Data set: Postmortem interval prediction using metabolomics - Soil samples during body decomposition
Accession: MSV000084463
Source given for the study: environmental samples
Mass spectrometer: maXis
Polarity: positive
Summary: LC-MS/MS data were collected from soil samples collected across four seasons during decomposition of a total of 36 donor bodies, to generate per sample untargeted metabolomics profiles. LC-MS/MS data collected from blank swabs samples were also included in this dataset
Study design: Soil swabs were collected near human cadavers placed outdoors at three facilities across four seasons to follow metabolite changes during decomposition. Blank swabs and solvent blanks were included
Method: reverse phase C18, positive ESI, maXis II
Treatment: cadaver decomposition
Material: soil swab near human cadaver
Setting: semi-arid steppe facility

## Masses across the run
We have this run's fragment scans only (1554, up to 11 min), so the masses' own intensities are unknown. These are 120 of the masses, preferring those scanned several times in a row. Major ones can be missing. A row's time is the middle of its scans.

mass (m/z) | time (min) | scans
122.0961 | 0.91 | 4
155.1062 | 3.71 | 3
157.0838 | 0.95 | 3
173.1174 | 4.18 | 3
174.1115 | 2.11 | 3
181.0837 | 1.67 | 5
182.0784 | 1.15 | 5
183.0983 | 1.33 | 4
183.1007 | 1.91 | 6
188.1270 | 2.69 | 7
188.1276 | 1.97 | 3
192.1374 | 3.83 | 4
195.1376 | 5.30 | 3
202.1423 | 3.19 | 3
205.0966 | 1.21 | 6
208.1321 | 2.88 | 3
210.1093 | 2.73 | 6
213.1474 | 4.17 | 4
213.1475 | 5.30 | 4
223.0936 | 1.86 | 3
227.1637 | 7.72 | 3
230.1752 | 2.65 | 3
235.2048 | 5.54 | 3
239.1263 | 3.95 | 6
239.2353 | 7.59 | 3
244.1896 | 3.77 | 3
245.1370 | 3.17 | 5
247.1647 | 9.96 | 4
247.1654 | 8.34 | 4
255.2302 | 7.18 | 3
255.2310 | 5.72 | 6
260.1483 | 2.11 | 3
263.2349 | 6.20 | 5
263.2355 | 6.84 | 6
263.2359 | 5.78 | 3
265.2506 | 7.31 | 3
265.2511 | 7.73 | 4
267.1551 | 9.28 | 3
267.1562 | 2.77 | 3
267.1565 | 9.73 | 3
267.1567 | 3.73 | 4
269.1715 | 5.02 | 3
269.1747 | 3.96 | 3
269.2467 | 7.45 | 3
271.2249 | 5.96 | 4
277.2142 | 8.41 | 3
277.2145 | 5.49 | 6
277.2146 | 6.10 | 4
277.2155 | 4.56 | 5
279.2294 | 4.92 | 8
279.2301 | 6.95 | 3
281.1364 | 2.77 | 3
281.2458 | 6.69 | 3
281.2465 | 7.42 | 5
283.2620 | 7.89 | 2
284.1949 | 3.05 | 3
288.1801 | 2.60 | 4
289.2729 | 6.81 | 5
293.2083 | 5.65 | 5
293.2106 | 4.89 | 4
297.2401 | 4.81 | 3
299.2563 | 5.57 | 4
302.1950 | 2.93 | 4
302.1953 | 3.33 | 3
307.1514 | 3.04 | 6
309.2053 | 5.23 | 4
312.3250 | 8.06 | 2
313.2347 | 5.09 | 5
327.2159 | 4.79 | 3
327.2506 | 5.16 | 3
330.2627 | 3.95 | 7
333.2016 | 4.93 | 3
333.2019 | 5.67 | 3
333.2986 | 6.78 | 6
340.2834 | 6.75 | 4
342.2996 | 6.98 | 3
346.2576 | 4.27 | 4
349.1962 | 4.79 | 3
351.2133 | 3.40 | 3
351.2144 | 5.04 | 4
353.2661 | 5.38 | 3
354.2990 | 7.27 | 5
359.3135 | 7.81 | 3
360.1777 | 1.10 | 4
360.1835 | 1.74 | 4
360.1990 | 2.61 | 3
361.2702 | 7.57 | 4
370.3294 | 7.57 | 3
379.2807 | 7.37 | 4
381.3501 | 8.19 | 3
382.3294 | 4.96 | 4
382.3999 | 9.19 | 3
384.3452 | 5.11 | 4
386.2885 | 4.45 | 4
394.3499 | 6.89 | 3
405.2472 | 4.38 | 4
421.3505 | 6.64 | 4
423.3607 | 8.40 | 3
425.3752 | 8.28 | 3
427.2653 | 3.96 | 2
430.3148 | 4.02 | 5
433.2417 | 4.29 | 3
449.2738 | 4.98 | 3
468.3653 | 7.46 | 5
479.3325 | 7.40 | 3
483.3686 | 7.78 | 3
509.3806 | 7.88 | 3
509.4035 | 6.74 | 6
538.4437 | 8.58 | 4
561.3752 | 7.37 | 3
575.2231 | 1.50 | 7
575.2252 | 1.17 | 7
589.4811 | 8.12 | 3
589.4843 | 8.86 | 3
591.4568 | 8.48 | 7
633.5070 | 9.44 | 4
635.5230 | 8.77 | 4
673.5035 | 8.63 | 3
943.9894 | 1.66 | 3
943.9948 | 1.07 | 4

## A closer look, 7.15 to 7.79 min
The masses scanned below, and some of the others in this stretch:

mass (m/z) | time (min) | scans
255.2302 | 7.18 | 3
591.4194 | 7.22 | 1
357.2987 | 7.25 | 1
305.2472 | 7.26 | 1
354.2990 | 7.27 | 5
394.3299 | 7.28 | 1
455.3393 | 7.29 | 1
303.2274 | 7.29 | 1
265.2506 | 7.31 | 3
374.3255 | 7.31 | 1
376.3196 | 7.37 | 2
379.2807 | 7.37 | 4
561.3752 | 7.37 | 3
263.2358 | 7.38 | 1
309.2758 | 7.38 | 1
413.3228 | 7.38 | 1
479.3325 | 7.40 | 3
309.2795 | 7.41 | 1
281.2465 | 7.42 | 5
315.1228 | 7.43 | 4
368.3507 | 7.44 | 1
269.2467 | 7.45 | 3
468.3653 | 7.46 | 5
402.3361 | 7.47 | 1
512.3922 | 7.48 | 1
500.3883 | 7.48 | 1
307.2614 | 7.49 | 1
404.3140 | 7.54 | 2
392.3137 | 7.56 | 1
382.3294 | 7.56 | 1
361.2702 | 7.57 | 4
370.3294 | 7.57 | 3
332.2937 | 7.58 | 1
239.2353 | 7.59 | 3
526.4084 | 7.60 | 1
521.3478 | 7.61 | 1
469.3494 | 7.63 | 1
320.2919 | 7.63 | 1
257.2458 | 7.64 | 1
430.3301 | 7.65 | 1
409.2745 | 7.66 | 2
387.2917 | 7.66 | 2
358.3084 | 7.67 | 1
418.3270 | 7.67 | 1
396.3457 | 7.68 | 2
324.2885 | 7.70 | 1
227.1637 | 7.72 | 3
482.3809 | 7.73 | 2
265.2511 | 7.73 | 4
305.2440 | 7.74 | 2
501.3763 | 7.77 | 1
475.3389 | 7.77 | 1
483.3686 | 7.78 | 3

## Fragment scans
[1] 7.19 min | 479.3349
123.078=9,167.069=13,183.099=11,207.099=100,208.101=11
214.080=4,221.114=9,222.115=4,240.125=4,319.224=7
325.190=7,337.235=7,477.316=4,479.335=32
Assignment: Likely formula C26H48O6 ([M+Na]+, ion C26H48NaO6+). (p = 0.81).
Fragment ions: 123.078 = C6H12NaO+; 183.099 = C8H16NaO3+; 221.114 = C11H18NaO3+; 319.224 = C18H32NaO3+; 479.335 = precursor

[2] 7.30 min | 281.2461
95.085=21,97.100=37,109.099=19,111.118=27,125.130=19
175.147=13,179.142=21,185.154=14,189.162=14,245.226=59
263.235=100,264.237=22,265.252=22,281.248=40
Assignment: Ion formula C18H33O2+; adduct and structure open. (p = 1.00).
Fragment ions: 95.085 = C7H11+; 97.100 = C7H13+; 111.118 = C8H15+; 179.142 = C12H19O+; 185.154 = C11H21O2+ (loss of C7H12); 245.226 = C18H29+ (loss of 2 H2O); 263.235 = C18H31O+ (loss of H2O); 281.248 = precursor

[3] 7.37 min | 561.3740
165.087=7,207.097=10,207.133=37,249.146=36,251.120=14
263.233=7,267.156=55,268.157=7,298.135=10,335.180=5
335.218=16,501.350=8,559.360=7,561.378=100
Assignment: Best ion formula, uncertain: C31H54NaO7+. (p = 0.53).
Fragment ions: 165.087 = C8H14NaO2+; 207.097 = C10H16NaO3+; 207.133 = C11H20NaO2+; 263.233 = C16H32NaO+; 335.180 = C17H28NaO5+; 501.350 = C29H50NaO5+ (loss of C2H4O2); 561.378 = precursor

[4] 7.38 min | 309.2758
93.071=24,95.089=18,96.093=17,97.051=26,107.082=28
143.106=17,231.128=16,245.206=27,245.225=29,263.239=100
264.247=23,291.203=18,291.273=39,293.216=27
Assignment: Best ion formula, uncertain: C20H37O2+. Some main peaks are unassigned, so the spectrum may be mixed.

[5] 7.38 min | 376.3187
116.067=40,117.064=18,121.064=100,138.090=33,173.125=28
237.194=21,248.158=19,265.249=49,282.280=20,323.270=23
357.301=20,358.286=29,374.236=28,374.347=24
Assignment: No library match. No confident formula. Fragments with one fitting formula: 117.064 C4H9N2O2+.

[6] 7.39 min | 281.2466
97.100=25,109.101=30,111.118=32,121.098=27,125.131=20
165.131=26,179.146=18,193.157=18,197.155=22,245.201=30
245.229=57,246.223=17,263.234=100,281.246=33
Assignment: Ion formula C18H33O2+; adduct and structure open. (p = 1.00).
Fragment ions: 97.100 = C7H13+; 109.101 = C8H13+; 111.118 = C8H15+; 125.131 = C9H17+; 193.157 = C13H21O+ (loss of C5H12O); 197.155 = C12H21O2+ (loss of C6H12); 245.229 = C18H29+ (loss of 2 H2O); 263.234 = C18H31O+ (loss of H2O); 281.246 = precursor

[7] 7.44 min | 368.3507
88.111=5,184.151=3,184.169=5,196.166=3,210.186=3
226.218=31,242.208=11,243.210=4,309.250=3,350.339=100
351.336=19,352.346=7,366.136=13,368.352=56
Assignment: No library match. Formula candidates: C23H46NO2+ 0.94. Top candidate: [M+H]+ of C23H45NO2. Assuming C23H46NO2+: fragments: 350.339 C23H44NO+, 226.218 C14H28NO+, 184.169 C11H22NO+, 88.111 C5H14N+. Mass differences fit H2O to 350.339.

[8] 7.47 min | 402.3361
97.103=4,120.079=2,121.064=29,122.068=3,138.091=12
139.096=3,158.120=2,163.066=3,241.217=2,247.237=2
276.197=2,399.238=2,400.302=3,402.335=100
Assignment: Likely formula C26H43NO2 ([M+H]+, ion C26H44NO2+). (p = 0.92).
Fragment ions: 120.079 = C8H10N+; 121.064 = C8H9O+; 138.091 = C8H12NO+; 241.217 = C15H29O2+; 276.197 = C17H26NO2+; 402.335 = precursor

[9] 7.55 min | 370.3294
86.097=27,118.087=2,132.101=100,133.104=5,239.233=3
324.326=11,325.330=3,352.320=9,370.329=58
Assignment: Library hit: Leu-C16:0; C22H43NO3; [M+H]+; C(C(C)C)C(NC(=O)CCCCCCCCCCCCCCC)C(=O)O. Branching and double-bond position are not determined by this spectrum.
Fragment ions: 86.097 = C5H12N+; 118.087 = C5H12NO2+; 132.101 = C6H14NO2+; 324.326 = C21H42NO+ (loss of CH2O2); 352.320 = C22H42NO2+ (loss of H2O); 370.329 = precursor

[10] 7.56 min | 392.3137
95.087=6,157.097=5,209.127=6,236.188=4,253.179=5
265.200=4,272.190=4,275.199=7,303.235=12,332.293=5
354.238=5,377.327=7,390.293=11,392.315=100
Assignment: Appears at about the same time as scan 9, and the two masses fit one molecule, C22H43NO3, as [M+H]+ there and [M+Na]+ here. The ion is then C22H43NNaO3+.

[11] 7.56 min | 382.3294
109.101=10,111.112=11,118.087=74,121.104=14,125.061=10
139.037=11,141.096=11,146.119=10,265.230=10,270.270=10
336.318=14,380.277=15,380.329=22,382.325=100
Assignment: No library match. Formula candidates: C23H44NO3+ 0.16. Fragments with one fitting formula: 146.119 C7H16NO2+, 118.087 C5H12NO2+.

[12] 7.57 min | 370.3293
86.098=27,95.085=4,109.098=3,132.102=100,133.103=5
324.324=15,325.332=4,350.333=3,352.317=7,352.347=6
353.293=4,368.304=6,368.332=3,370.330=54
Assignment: Likely formula C22H43NO3 ([M+H]+, ion C22H44NO3+). (p = 0.95).
Fragment ions: 86.098 = C5H12N+; 95.085 = C7H11+; 132.102 = C6H14NO2+; 324.324 = C21H42NO+ (loss of CH2O2); 352.317 = C22H42NO2+ (loss of H2O); 370.330 = precursor
Chance of each structure for C22H43NO3 [M+H]+: Leu-C16:0, CCCCCCCCCCCCCCCC(=O)NC(CC(C)C)C(=O)O (38%); N-Palmitoyl isoleucine, CCCCCCCCCCCCCCCC(=O)NC(C(=O)O)C(C)CC (15%); not listed (47%)

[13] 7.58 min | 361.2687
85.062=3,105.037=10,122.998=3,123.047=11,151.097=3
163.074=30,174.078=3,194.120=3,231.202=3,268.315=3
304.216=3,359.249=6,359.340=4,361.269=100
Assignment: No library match. No confident formula.

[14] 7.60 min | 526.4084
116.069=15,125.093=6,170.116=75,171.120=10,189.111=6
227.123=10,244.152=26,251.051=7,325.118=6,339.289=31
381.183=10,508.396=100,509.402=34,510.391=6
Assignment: Likely formula C30H55NO6 ([M+H]+, ion C30H56NO6+). (p = 0.92). Class: Glycerolipids.
Fragment ions: 116.069 = C5H10NO2+; 170.116 = C9H16NO2+; 189.111 = C9H17O4+; 244.152 = C12H22NO4+; 339.289 = C21H39O3+; 508.396 = C30H54NO5+ (loss of H2O)

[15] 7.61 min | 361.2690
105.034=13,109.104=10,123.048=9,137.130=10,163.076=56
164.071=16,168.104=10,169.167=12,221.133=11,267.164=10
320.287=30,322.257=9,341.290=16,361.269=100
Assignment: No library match. No confident formula.

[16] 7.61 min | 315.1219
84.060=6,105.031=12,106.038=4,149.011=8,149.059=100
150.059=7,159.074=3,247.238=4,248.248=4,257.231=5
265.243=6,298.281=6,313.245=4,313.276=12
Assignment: Tentatively Diethylene glycol dibenzoate, O=C(OCCOCCOC(=O)c1ccccc1)c1ccccc1 or a related isomer (C18H18O5, [M+H]+). (p = 0.68).
Fragment ions: 149.059 = C9H9O2+
Chance of each structure for C18H18O5 [M+H]+: Diethylene glycol dibenzoate, O=C(OCCOCCOC(=O)c1ccccc1)c1ccccc1 (43%); not listed (57%)

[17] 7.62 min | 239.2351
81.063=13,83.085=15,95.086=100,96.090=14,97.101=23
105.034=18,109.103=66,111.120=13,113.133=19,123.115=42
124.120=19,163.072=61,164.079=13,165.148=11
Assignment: Likely formula C16H30O ([M+H]+, ion C16H31O+). This scan alone may not settle the call. (p = 0.78).
Fragment ions: 83.085 = C6H11+; 95.086 = C7H11+; 97.101 = C7H13+; 109.103 = C8H13+; 113.133 = C8H17+; 123.115 = C9H15+

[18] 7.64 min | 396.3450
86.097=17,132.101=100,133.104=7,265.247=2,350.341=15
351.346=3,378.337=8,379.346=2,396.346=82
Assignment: C24H45NO3, [M+H]+: FA 18:1 amide of leucine or an isomer (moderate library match). The spectrum does not separate it from FA 18:1 amide of isoleucine.
Fragment ions: 86.097 = C5H12N+; 132.101 = C6H14NO2+; 350.341 = C23H44NO+ (loss of CH2O2); 378.337 = C24H44NO2+ (loss of H2O); 396.346 = precursor

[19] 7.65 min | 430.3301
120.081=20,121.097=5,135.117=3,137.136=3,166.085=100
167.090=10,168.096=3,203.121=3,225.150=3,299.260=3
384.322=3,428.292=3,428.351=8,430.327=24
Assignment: Tentatively the lipid FA 18:1 amide of phenylalanine (C27H43NO3, [M+H]+). (p = 0.55).
Fragment ions: 120.081 = C8H10N+; 166.085 = C9H12NO2+; 430.327 = precursor

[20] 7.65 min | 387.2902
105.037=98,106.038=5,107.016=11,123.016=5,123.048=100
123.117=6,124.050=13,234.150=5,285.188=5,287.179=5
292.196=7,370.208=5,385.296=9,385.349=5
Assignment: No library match. Formula candidates: C22H43O3S+ 0.13. Fragments with one fitting formula: 123.117 C9H15+.

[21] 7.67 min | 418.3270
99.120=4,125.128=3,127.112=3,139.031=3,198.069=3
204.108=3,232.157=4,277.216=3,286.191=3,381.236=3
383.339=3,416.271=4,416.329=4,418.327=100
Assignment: Comes out with scan 18, and the two masses fit one molecule, C24H45NO3, as [M+H]+ there and [M+Na]+ here. So this ion is probably C24H45NNaO3+.

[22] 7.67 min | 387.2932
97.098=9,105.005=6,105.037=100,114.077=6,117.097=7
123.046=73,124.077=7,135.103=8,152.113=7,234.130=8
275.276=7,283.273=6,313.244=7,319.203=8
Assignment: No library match. Formula candidates: C22H43O3S+ 0.11.

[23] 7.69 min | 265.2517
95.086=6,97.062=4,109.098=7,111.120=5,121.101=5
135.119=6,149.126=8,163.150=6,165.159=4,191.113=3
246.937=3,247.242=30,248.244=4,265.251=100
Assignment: Probably FA 18:1, C18H34O2, as [M+H-H2O]+.

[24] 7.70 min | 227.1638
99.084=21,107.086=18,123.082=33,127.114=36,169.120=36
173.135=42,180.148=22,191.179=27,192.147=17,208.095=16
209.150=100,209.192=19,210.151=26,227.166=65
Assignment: Best ion formula, uncertain: C13H23O3+.

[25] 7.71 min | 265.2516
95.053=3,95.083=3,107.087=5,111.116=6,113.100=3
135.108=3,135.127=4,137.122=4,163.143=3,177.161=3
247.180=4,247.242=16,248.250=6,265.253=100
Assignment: Ion formula C18H33O+; adduct and structure open.

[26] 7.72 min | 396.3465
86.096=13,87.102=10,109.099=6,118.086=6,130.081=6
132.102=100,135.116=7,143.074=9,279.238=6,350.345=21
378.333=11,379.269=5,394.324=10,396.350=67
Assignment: Likely formula C24H45NO3 ([M+H]+, ion C24H46NO3+). (p = 0.98).
Fragment ions: 86.096 = C5H12N+; 118.086 = C5H12NO2+; 132.102 = C6H14NO2+; 135.116 = C10H15+; 350.345 = C23H44NO+ (loss of CH2O2); 378.333 = C24H44NO2+ (loss of H2O); 396.350 = precursor

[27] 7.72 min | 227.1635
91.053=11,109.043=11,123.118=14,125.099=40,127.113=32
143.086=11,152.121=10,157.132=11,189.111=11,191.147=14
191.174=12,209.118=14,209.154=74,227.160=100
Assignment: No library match. No confident formula. Mass differences fit H2O to 209.154. Fragments with one fitting formula: 123.118 C9H15+.

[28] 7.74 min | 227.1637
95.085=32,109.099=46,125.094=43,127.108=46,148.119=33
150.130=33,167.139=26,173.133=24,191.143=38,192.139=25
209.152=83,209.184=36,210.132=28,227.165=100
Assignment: Likely formula C13H22O3 ([M+H]+, ion C13H23O3+).

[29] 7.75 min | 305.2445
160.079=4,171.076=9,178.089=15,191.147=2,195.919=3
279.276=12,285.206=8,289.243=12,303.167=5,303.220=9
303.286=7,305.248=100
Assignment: Ion formula C18H34NaO2+; adduct and structure open. This ion alone may not settle the call.

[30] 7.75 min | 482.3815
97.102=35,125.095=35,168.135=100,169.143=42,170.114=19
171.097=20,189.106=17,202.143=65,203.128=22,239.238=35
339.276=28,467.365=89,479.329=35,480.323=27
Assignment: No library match. No confident formula. Fragments with one fitting formula: 97.102 C7H13+.

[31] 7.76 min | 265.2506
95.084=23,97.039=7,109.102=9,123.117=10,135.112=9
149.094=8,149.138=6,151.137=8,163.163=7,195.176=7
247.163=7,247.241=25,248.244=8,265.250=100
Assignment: Best ion formula, uncertain: C18H33O+.

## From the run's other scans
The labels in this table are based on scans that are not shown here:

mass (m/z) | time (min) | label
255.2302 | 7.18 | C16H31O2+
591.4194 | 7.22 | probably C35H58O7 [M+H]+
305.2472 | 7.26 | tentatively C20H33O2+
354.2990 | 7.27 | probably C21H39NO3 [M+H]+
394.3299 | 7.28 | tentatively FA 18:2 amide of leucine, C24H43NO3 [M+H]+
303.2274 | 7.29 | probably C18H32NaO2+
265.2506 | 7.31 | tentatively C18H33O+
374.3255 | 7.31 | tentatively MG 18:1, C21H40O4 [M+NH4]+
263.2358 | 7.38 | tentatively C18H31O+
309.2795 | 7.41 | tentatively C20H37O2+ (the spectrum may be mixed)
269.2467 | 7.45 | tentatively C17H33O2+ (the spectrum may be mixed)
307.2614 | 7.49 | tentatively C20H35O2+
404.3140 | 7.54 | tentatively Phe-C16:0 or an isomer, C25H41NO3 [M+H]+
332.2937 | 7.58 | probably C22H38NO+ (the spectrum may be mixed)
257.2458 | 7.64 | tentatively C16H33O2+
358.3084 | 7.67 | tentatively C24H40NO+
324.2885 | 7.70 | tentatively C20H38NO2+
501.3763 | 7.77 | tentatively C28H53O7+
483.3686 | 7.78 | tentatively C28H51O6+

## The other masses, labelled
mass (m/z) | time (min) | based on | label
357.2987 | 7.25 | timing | probably [M+H]+ of the molecule that gives 374.3255 (tentatively MG 18:1)
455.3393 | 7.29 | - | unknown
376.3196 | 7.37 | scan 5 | unknown
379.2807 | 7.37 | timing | probably [M+Na]+ of the molecule that gives 374.3255 (tentatively MG 18:1)
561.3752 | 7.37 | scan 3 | tentatively C31H54NaO7+
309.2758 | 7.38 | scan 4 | tentatively C20H37O2+ (the spectrum may be mixed)
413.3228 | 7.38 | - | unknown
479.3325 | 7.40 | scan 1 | probably C26H48O6 [M+Na]+
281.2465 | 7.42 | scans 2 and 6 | C18H33O2+
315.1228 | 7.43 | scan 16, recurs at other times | tentatively Diethylene glycol dibenzoate or an isomer, C18H18O5 [M+H]+, usually a lab contaminant (perhaps background, or a peak's tail)
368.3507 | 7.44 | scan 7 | unknown
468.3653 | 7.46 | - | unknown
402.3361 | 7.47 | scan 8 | probably C26H43NO2 [M+H]+
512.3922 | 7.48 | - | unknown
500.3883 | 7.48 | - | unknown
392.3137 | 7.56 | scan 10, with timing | probably [M+Na]+ of the molecule that gives 370.3294 (putatively Leu-C16:0 or an isomer)
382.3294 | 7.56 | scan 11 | unknown
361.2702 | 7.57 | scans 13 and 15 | unknown
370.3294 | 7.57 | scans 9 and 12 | putatively Leu-C16:0 or an isomer, C22H43NO3 [M+H]+
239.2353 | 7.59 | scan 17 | probably C16H30O [M+H]+
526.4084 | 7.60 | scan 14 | probably C30H55NO6 [M+H]+
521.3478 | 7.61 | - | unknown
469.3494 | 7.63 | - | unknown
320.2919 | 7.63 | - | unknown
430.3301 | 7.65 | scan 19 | tentatively FA 18:1 amide of phenylalanine, C27H43NO3 [M+H]+
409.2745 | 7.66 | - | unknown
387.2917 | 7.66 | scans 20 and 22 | unknown
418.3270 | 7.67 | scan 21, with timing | probably [M+Na]+ of the molecule that gives 396.3457 (tentatively FA 18:1 amide of leucine or an isomer)
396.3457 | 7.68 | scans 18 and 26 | tentatively FA 18:1 amide of leucine or an isomer, C24H45NO3 [M+H]+
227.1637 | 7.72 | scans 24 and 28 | probably C13H22O3 [M+H]+
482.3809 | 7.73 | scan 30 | unknown
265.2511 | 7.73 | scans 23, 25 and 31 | likely FA 18:1, C18H34O2 [M+H-H2O]+
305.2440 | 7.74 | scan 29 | probably C18H34NaO2+
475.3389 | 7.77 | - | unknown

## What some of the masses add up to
- At 7.31 min, 3 masses probably come from one molecule, tentatively MG 18:1 (C21H40O4): 374.3255 [M+NH4]+, 357.2987 [M+H]+ and 379.2807 [M+Na]+.
- At 7.57 min, 2 masses probably come from one molecule, putatively Leu-C16:0 or an isomer (C22H43NO3): 370.3294 [M+H]+ and 392.3137 [M+Na]+.
- At 7.68 min, 2 masses probably come from one molecule, tentatively FA 18:1 amide of leucine or an isomer (C24H45NO3): 396.3457 [M+H]+ and 418.3270 [M+Na]+.